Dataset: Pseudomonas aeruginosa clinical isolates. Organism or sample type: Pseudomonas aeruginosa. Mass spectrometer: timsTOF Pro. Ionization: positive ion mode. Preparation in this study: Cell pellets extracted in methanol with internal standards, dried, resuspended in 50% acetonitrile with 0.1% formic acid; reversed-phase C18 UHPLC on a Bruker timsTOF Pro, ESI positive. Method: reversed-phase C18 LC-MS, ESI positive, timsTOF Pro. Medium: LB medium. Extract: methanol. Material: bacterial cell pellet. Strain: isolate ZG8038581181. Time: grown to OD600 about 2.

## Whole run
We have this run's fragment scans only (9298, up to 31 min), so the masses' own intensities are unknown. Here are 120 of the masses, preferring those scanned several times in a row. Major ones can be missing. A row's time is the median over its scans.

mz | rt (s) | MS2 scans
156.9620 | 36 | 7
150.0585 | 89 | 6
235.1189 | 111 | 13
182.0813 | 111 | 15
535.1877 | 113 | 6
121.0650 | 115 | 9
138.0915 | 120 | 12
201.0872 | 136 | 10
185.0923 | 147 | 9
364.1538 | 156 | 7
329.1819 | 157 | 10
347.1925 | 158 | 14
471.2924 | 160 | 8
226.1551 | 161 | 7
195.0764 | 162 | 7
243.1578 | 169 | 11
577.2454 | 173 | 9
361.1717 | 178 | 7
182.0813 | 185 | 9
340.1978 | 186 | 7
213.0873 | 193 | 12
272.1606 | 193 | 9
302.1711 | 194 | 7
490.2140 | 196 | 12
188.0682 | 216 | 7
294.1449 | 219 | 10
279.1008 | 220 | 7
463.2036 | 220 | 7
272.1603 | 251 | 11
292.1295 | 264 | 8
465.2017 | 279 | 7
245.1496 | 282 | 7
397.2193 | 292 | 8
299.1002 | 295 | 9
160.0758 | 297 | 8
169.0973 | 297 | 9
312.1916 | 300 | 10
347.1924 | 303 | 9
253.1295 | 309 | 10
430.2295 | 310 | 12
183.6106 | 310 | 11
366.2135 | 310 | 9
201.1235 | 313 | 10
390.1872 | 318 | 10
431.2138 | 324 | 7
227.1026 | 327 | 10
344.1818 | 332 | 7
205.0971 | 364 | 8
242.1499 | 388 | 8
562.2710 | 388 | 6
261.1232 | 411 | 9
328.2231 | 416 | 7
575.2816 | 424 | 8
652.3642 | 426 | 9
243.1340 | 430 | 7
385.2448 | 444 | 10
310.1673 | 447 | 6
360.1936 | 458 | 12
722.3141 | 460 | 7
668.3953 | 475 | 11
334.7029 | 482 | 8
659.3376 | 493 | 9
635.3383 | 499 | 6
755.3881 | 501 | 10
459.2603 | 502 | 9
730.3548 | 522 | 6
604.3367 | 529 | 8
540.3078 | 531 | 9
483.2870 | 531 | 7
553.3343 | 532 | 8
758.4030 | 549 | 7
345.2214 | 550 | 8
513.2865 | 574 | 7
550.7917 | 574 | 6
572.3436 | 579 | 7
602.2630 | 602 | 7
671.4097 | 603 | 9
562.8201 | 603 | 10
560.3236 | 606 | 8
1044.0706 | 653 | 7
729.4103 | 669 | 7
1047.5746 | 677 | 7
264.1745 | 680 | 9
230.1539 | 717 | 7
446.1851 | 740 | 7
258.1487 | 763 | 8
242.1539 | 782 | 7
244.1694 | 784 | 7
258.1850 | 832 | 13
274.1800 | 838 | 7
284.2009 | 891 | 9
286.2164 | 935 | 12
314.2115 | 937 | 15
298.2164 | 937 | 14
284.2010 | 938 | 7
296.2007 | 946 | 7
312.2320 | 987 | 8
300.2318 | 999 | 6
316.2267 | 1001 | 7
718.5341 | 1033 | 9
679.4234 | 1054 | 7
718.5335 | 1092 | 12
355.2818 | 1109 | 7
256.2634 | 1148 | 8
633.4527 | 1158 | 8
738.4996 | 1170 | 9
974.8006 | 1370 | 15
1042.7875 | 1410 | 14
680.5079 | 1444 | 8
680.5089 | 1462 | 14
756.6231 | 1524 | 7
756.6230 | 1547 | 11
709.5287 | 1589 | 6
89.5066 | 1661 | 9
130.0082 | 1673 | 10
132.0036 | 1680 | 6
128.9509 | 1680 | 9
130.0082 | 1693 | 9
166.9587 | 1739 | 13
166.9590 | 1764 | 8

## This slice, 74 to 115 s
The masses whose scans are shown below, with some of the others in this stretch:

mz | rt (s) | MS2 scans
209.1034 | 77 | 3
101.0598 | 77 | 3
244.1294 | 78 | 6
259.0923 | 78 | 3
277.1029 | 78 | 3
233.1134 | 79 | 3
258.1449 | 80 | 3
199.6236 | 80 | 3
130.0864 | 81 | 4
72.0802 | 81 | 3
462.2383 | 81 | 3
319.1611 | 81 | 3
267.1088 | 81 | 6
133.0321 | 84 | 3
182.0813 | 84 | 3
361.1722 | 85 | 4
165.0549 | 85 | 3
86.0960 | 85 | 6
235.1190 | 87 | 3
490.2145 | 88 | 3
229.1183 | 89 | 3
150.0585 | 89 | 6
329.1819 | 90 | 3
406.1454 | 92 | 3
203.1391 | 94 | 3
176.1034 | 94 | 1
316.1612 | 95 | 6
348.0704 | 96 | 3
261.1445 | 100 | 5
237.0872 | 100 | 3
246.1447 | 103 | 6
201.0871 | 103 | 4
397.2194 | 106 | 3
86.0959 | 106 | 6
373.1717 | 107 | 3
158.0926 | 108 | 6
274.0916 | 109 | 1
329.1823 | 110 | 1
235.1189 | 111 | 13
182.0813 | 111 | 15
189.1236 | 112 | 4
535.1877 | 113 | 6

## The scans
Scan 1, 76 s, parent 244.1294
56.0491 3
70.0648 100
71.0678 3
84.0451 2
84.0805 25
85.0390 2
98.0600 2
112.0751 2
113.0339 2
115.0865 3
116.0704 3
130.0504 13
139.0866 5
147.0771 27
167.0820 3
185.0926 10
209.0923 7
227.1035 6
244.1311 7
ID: Composition C10H18N3O4+; not identified further. Possibly formed in the source.
Fragment ions:
- m/z 244.1311 C10H18N3O4+ (precursor)
- m/z 227.1035 C10H15N2O4+ loss of NH3
- m/z 209.0923 C10H13N2O3+ loss of H2O + NH3
- m/z 185.0926 C8H13N2O3+ loss of C2H5NO
- m/z 147.0771 C5H11N2O3+ loss of C5H7NO
- m/z 139.0866 C7H11N2O+
- m/z 130.0504 C5H8NO3+
- m/z 84.0805 C5H10N+
- m/z 70.0648 C4H8N+

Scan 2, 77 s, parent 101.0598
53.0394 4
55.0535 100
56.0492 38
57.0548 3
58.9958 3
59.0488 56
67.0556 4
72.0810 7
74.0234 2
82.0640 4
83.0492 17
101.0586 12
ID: Likely formula C5H8O2 ([M+H]+, ion C5H9O2+).
Fragment ions:
- m/z 101.0586 C5H9O2+ (precursor)
- m/z 83.0492 C5H7O+ loss of H2O
- m/z 59.0488 C3H7O+ loss of C2H2O
- m/z 55.0535 C4H7+ loss of CH2O2
- m/z 53.0394 C4H5+ loss of CH4O2
Candidates for C5H8O2 [M+H]+, with the chance of each:
- 5-valerolactone, O=C1CCCCO1, p=44%
- Gamma-Valerolactone, CC1CCC(=O)O1, p=5%
- something else, p=51%

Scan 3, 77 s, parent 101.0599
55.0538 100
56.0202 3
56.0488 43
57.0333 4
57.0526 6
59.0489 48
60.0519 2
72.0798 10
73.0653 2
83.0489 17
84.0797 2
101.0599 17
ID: Likely formula C5H8O2 ([M+H]+, ion C5H9O2+).
Fragment ions:
- m/z 101.0599 C5H9O2+ (precursor)
- m/z 83.0489 C5H7O+ loss of H2O
- m/z 59.0489 C3H7O+ loss of C2H2O
- m/z 57.0333 C3H5O+ loss of C2H4O
- m/z 55.0538 C4H7+ loss of CH2O2
Candidates for C5H8O2 [M+H]+, with the chance of each:
- 5-valerolactone, O=C1CCCCO1, p=49%
- 4-pentenoic acid, C=CCCC(=O)O, p=5%
- Gamma-Valerolactone, CC1CCC(=O)O1, p=5%
- Glutaraldehyde, O=CCCCC=O, p=3%
- something else, p=38%

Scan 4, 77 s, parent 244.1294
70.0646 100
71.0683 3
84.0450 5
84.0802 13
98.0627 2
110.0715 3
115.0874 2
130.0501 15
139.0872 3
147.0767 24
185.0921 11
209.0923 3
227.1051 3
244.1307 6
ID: Composition C10H18N3O4+; not identified further. Possibly formed in the source.
Fragment ions:
- m/z 244.1307 C10H18N3O4+ (precursor)
- m/z 185.0921 C8H13N2O3+ loss of C2H5NO
- m/z 147.0767 C5H11N2O3+ loss of C5H7NO
- m/z 130.0501 C5H8NO3+
- m/z 84.0802 C5H10N+
- m/z 84.0450 C4H6NO+
- m/z 70.0646 C4H8N+

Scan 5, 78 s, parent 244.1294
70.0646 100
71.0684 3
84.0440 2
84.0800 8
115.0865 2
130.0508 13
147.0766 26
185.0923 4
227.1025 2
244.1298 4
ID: Composition C10H18N3O4+; not identified further. Possibly formed in the source.
Fragment ions:
- m/z 244.1298 C10H18N3O4+ (precursor)
- m/z 147.0766 C5H11N2O3+ loss of C5H7NO
- m/z 130.0508 C5H8NO3+
- m/z 84.0800 C5H10N+
- m/z 70.0646 C4H8N+

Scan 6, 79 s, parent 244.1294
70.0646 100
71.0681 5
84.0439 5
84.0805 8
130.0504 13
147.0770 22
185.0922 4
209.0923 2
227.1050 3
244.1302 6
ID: Composition C10H18N3O4+; not identified further. Possibly formed in the source.
Fragment ions:
- m/z 244.1302 C10H18N3O4+ (precursor)
- m/z 147.0770 C5H11N2O3+ loss of C5H7NO
- m/z 130.0504 C5H8NO3+
- m/z 84.0805 C5H10N+
- m/z 84.0439 C4H6NO+
- m/z 70.0646 C4H8N+

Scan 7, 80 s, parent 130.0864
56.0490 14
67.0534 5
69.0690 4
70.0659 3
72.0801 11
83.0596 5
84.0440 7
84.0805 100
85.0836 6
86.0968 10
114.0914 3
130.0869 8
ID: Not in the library, but it fragments like Azepane-2-carboxylic acid (O=C(O)C1CCCCCN1) offset by -14.0157 = -CH2. 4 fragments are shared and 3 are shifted. So [M+H]+ of C6H11NO2. Treat the relationship as a lead only.
Fragment ions:
- m/z 130.0869 C6H12NO2+ (precursor)
- m/z 84.0805 C5H10N+ loss of CH2O2
- m/z 70.0659 C4H8N+ loss of C2H4O2
- m/z 69.0690 C5H9+ loss of CH3NO2
- m/z 67.0534 C5H7+ loss of CH5NO2
- m/z 56.0490 C3H6N+ loss of C3H6O2

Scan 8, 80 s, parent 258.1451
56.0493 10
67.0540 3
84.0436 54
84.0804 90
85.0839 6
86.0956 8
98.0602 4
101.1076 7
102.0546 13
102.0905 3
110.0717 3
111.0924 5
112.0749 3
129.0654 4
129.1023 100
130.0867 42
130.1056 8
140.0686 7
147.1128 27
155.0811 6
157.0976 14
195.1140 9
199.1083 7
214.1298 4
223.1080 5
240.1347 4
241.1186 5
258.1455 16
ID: Composition C11H20N3O4+; not identified further. Likely class: Carboxylic acids and derivatives.
Fragment ions:
- m/z 258.1455 C11H20N3O4+ (precursor)
- m/z 241.1186 C11H17N2O4+ loss of NH3
- m/z 240.1347 C11H18N3O3+ loss of H2O
- m/z 223.1080 C11H15N2O3+ loss of H2O + NH3
- m/z 199.1083 C9H15N2O3+ loss of C2H5NO
- m/z 157.0976 C7H13N2O2+
- m/z 155.0811 C7H11N2O2+
- m/z 147.1128 C6H15N2O2+
- m/z 130.0867 C6H12NO2+
- m/z 129.1023 C6H13N2O+
- m/z 129.0654 C5H9N2O2+
- m/z 111.0924 C6H11N2+
- m/z 102.0546 C4H8NO2+
- m/z 101.1076 C5H13N2+
- m/z 86.0956 C5H12N+
- m/z 84.0804 C5H10N+
- m/z 84.0436 C4H6NO+
- m/z 56.0493 C3H6N+

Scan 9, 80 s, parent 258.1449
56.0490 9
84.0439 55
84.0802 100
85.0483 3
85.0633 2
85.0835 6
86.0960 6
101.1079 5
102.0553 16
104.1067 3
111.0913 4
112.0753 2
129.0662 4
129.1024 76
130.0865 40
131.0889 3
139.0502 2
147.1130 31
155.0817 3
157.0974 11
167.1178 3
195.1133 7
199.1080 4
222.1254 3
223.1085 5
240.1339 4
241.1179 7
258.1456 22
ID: Composition C11H20N3O4+; not identified further. Likely class: Carboxylic acids and derivatives.
Fragment ions:
- m/z 258.1456 C11H20N3O4+ (precursor)
- m/z 241.1179 C11H17N2O4+ loss of NH3
- m/z 223.1085 C11H15N2O3+ loss of H2O + NH3
- m/z 199.1080 C9H15N2O3+ loss of C2H5NO
- m/z 195.1133 C10H15N2O2+ loss of CH5NO2
- m/z 157.0974 C7H13N2O2+
- m/z 147.1130 C6H15N2O2+
- m/z 130.0865 C6H12NO2+
- m/z 129.1024 C6H13N2O+
- m/z 111.0913 C6H11N2+
- m/z 102.0553 C4H8NO2+
- m/z 101.1079 C5H13N2+
- m/z 86.0960 C5H12N+
- m/z 84.0802 C5H10N+
- m/z 84.0439 C4H6NO+
- m/z 56.0490 C3H6N+

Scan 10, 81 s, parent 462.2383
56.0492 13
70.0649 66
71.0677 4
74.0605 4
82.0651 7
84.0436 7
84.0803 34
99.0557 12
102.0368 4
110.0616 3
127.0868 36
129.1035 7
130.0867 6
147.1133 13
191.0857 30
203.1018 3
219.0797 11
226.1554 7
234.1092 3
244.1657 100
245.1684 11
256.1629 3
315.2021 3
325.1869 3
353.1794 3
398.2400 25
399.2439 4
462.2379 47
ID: Likely formula C19H35N5O6S ([M+H]+, ion C19H36N5O6S+).
Fragment ions:
- m/z 462.2379 C19H36N5O6S+ (precursor)
- m/z 398.2400 C18H32N5O5+ loss of CH4OS
- m/z 244.1657 C11H22N3O3+
- m/z 226.1554 C11H20N3O2+
- m/z 147.1133 C6H15N2O2+
- m/z 130.0867 C6H12NO2+
- m/z 127.0868 C6H11N2O+
- m/z 102.0368 C4H8NS+
- m/z 99.0557 C4H7N2O+
- m/z 84.0803 C5H10N+
- m/z 84.0436 C4H6NO+
- m/z 82.0651 C5H8N+
- m/z 74.0605 C3H8NO+
- m/z 70.0649 C4H8N+
- m/z 56.0492 C3H6N+
Candidates for C19H35N5O6S [M+H]+, with the chance of each:
- CC(NC(=O)C(N)CCS(C)=O)C(=O)N1CCCC1C(=O)NC(CCCCN)C(=O)O (in silico), p=13%
- something else, p=87%

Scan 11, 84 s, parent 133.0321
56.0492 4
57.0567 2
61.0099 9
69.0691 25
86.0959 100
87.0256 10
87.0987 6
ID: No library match. No formula scored well. Losses from the precursor: CH2O2 to 87.0256.

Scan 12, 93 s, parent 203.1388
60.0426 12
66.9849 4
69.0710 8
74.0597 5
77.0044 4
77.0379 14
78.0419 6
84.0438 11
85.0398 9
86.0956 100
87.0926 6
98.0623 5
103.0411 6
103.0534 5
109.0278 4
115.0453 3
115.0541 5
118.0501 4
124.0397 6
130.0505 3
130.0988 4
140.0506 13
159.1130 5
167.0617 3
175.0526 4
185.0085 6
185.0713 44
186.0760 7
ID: Likely formula C9H18N2O3 ([M+H]+, ion C9H19N2O3+). Likely class: Carboxylic acids and derivatives. This scan alone may not settle the call.
Fragment ions:
- m/z 159.1130 C7H15N2O2+ loss of C2H4O
- m/z 109.0278 C6H5O2+
- m/z 103.0534 C8H7+
- m/z 87.0926 C4H11N2+
- m/z 86.0956 C5H12N+
- m/z 85.0398 C3H5N2O+
- m/z 84.0438 C4H6NO+
- m/z 77.0379 C6H5+
- m/z 74.0597 C3H8NO+

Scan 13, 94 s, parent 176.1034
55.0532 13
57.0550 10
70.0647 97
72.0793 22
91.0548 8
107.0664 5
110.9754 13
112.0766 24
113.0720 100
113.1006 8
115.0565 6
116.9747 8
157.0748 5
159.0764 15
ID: Likely formula C6H13N3O3 ([M+H]+, ion C6H14N3O3+). This scan alone may not settle the call.
Fragment ions:
- m/z 159.0764 C6H11N2O3+ loss of NH3
- m/z 113.0720 C5H9N2O+ loss of CH5NO2
- m/z 70.0647 C4H8N+
Candidates for C6H13N3O3 [M+H]+, with the chance of each:
- Citrulline, NC(=O)NCCCC(N)C(=O)O, p=32%
- something else, p=68%

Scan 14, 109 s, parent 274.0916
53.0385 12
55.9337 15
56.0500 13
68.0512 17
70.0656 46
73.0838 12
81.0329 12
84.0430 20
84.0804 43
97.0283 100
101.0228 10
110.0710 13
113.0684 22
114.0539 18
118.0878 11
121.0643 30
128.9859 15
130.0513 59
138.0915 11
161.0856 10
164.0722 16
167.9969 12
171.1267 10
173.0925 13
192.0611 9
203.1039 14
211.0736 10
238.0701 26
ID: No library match. No formula scored well. Losses from the precursor: 2 H2O to 238.0701. By mass alone: 138.0915 C8H12NO+, 110.0710 C5H8N3+, 101.0228 C4H5O3+, 97.0283 C5H5O2+, 84.0804 C5H10N+, 70.0656 C4H8N+, 56.0500 C3H6N+, 53.0385 C4H5+.

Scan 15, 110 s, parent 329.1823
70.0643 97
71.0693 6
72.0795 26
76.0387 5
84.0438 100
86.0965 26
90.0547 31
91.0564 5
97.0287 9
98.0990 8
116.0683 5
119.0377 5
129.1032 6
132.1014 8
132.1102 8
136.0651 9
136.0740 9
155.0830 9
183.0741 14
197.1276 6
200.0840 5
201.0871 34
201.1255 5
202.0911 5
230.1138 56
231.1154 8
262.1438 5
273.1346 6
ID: [M+H]+ of C14H24N4O5; a weak lead is Val-Pro-Asn, CC(C)C(N)C(=O)N1CCCC1C(=O)NC(CC(N)=O)C(=O)O or something close to it.
Fragment ions:
- m/z 230.1138 C9H16N3O4+ loss of C5H9NO
- m/z 201.0871 C8H13N2O4+
- m/z 132.1014 C6H14NO2+
- m/z 129.1032 C6H13N2O+
- m/z 97.0287 C5H5O2+
- m/z 90.0547 C3H8NO2+
- m/z 86.0965 C5H12N+
- m/z 84.0438 C4H6NO+
- m/z 76.0387 C2H6NO2+
- m/z 70.0643 C4H8N+
Candidates for C14H24N4O5 [M+H]+, with the chance of each:
- Val-Pro-Asn, CC(C)C(N)C(=O)N1CCCC1C(=O)NC(CC(N)=O)C(=O)O, p=31%
- something else, p=69%

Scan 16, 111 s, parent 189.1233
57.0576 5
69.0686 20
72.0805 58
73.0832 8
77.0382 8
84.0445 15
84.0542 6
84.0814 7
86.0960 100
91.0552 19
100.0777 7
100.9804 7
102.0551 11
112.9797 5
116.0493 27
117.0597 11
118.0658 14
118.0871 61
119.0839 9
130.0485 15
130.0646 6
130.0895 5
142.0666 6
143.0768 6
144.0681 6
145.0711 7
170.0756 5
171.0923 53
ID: Likely formula C8H16N2O3 ([M+H]+, ion C8H17N2O3+). This scan alone may not settle the call.
Fragment ions:
- m/z 118.0871 C5H12NO2+ loss of C3H5NO
- m/z 118.0658 C8H8N+
- m/z 102.0551 C4H8NO2+ loss of C4H9NO
- m/z 91.0552 C7H7+
- m/z 86.0960 C5H12N+
- m/z 84.0814 C5H10N+
- m/z 84.0445 C4H6NO+
- m/z 77.0382 C6H5+
- m/z 72.0805 C4H10N+
Candidates for C8H16N2O3 [M+H]+, with the chance of each:
- Ala-Val, CC(N)C(=O)NC(C(=O)O)C(C)C, p=12%
- Val-L-Ala, CC(NC(=O)C(N)C(C)C)C(=O)O, p=6%
- something else, p=82%

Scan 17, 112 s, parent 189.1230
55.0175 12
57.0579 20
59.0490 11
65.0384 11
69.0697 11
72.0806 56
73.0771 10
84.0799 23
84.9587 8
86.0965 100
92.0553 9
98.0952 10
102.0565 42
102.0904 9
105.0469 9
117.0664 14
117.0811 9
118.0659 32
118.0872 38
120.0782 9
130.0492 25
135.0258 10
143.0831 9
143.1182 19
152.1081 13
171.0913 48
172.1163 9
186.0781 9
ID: Likely formula C8H16N2O3 ([M+H]+, ion C8H17N2O3+).
Fragment ions:
- m/z 143.1182 C7H15N2O+ loss of CH2O2
- m/z 130.0492 C5H8NO3+ loss of C3H9N
- m/z 118.0872 C5H12NO2+ loss of C3H5NO
- m/z 118.0659 C8H8N+
- m/z 117.0664 C4H9N2O2+ loss of C4H8O
- m/z 86.0965 C5H12N+
- m/z 84.0799 C5H10N+
- m/z 72.0806 C4H10N+
- m/z 69.0697 C5H9+
- m/z 65.0384 C5H5+
- m/z 59.0490 C3H7O+
- m/z 55.0175 C3H3O+

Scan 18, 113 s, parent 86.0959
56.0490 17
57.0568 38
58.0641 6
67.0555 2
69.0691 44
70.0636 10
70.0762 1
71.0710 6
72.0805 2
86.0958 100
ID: Composition C5H12N+; not identified further. This scan alone may not settle the call.
Fragment ions:
- m/z 86.0958 C5H12N+ (precursor)
- m/z 72.0805 C4H10N+ loss of CH2
- m/z 69.0691 C5H9+ loss of NH3
- m/z 56.0490 C3H6N+ loss of C2H6

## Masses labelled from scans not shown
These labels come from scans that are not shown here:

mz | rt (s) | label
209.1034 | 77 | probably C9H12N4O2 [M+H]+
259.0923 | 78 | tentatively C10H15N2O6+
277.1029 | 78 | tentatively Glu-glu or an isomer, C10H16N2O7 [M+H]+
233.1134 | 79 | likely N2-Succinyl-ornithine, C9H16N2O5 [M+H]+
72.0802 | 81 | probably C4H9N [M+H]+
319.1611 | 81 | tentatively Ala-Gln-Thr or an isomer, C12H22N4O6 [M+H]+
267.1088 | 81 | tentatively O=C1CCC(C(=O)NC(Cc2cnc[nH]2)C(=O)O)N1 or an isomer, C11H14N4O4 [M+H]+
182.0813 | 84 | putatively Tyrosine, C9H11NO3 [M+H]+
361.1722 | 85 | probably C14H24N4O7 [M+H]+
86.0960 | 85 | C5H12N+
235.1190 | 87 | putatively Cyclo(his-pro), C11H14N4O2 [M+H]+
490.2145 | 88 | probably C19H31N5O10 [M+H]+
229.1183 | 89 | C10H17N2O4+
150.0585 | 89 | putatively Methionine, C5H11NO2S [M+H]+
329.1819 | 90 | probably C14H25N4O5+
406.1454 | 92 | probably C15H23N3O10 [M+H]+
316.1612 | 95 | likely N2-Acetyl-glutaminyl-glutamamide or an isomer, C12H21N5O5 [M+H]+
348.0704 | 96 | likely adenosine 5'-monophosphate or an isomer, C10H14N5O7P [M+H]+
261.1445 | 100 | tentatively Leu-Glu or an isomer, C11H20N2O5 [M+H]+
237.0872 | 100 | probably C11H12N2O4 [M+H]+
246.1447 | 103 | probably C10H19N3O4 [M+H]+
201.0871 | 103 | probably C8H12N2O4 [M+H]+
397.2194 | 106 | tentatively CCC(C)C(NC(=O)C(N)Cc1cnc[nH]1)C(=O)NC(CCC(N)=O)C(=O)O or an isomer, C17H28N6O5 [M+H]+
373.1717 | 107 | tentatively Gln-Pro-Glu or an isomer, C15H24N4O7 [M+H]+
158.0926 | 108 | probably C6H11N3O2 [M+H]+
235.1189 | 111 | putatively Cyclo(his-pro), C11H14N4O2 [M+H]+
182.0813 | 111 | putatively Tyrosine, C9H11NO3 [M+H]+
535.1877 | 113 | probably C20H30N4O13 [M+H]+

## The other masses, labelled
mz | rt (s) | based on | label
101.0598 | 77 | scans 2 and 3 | probably C5H8O2 [M+H]+
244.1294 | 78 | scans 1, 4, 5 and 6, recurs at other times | C10H18N3O4+ (perhaps background, or a peak's tail)
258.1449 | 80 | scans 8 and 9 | C11H20N3O4+
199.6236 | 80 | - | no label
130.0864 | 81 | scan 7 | probably C6H11NO2 [M+H]+
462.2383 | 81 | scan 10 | probably C19H35N5O6S [M+H]+
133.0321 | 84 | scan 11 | no label
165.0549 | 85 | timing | probably [M+H-NH3]+ of the molecule that gives 182.0813 (putatively Tyrosine)
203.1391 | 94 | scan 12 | probably C9H18N2O3 [M+H]+
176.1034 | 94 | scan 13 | probably C6H13N3O3 [M+H]+
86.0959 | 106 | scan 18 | probably C5H12N+
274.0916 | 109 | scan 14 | no label
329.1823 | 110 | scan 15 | tentatively Val-Pro-Asn or an isomer, C14H24N4O5 [M+H]+
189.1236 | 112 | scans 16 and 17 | probably C8H16N2O3 [M+H]+

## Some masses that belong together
- At 84 s, 2 masses probably come from one molecule, putatively Tyrosine (C9H11NO3): 182.0813 [M+H]+ and 165.0549 [M+H-NH3]+.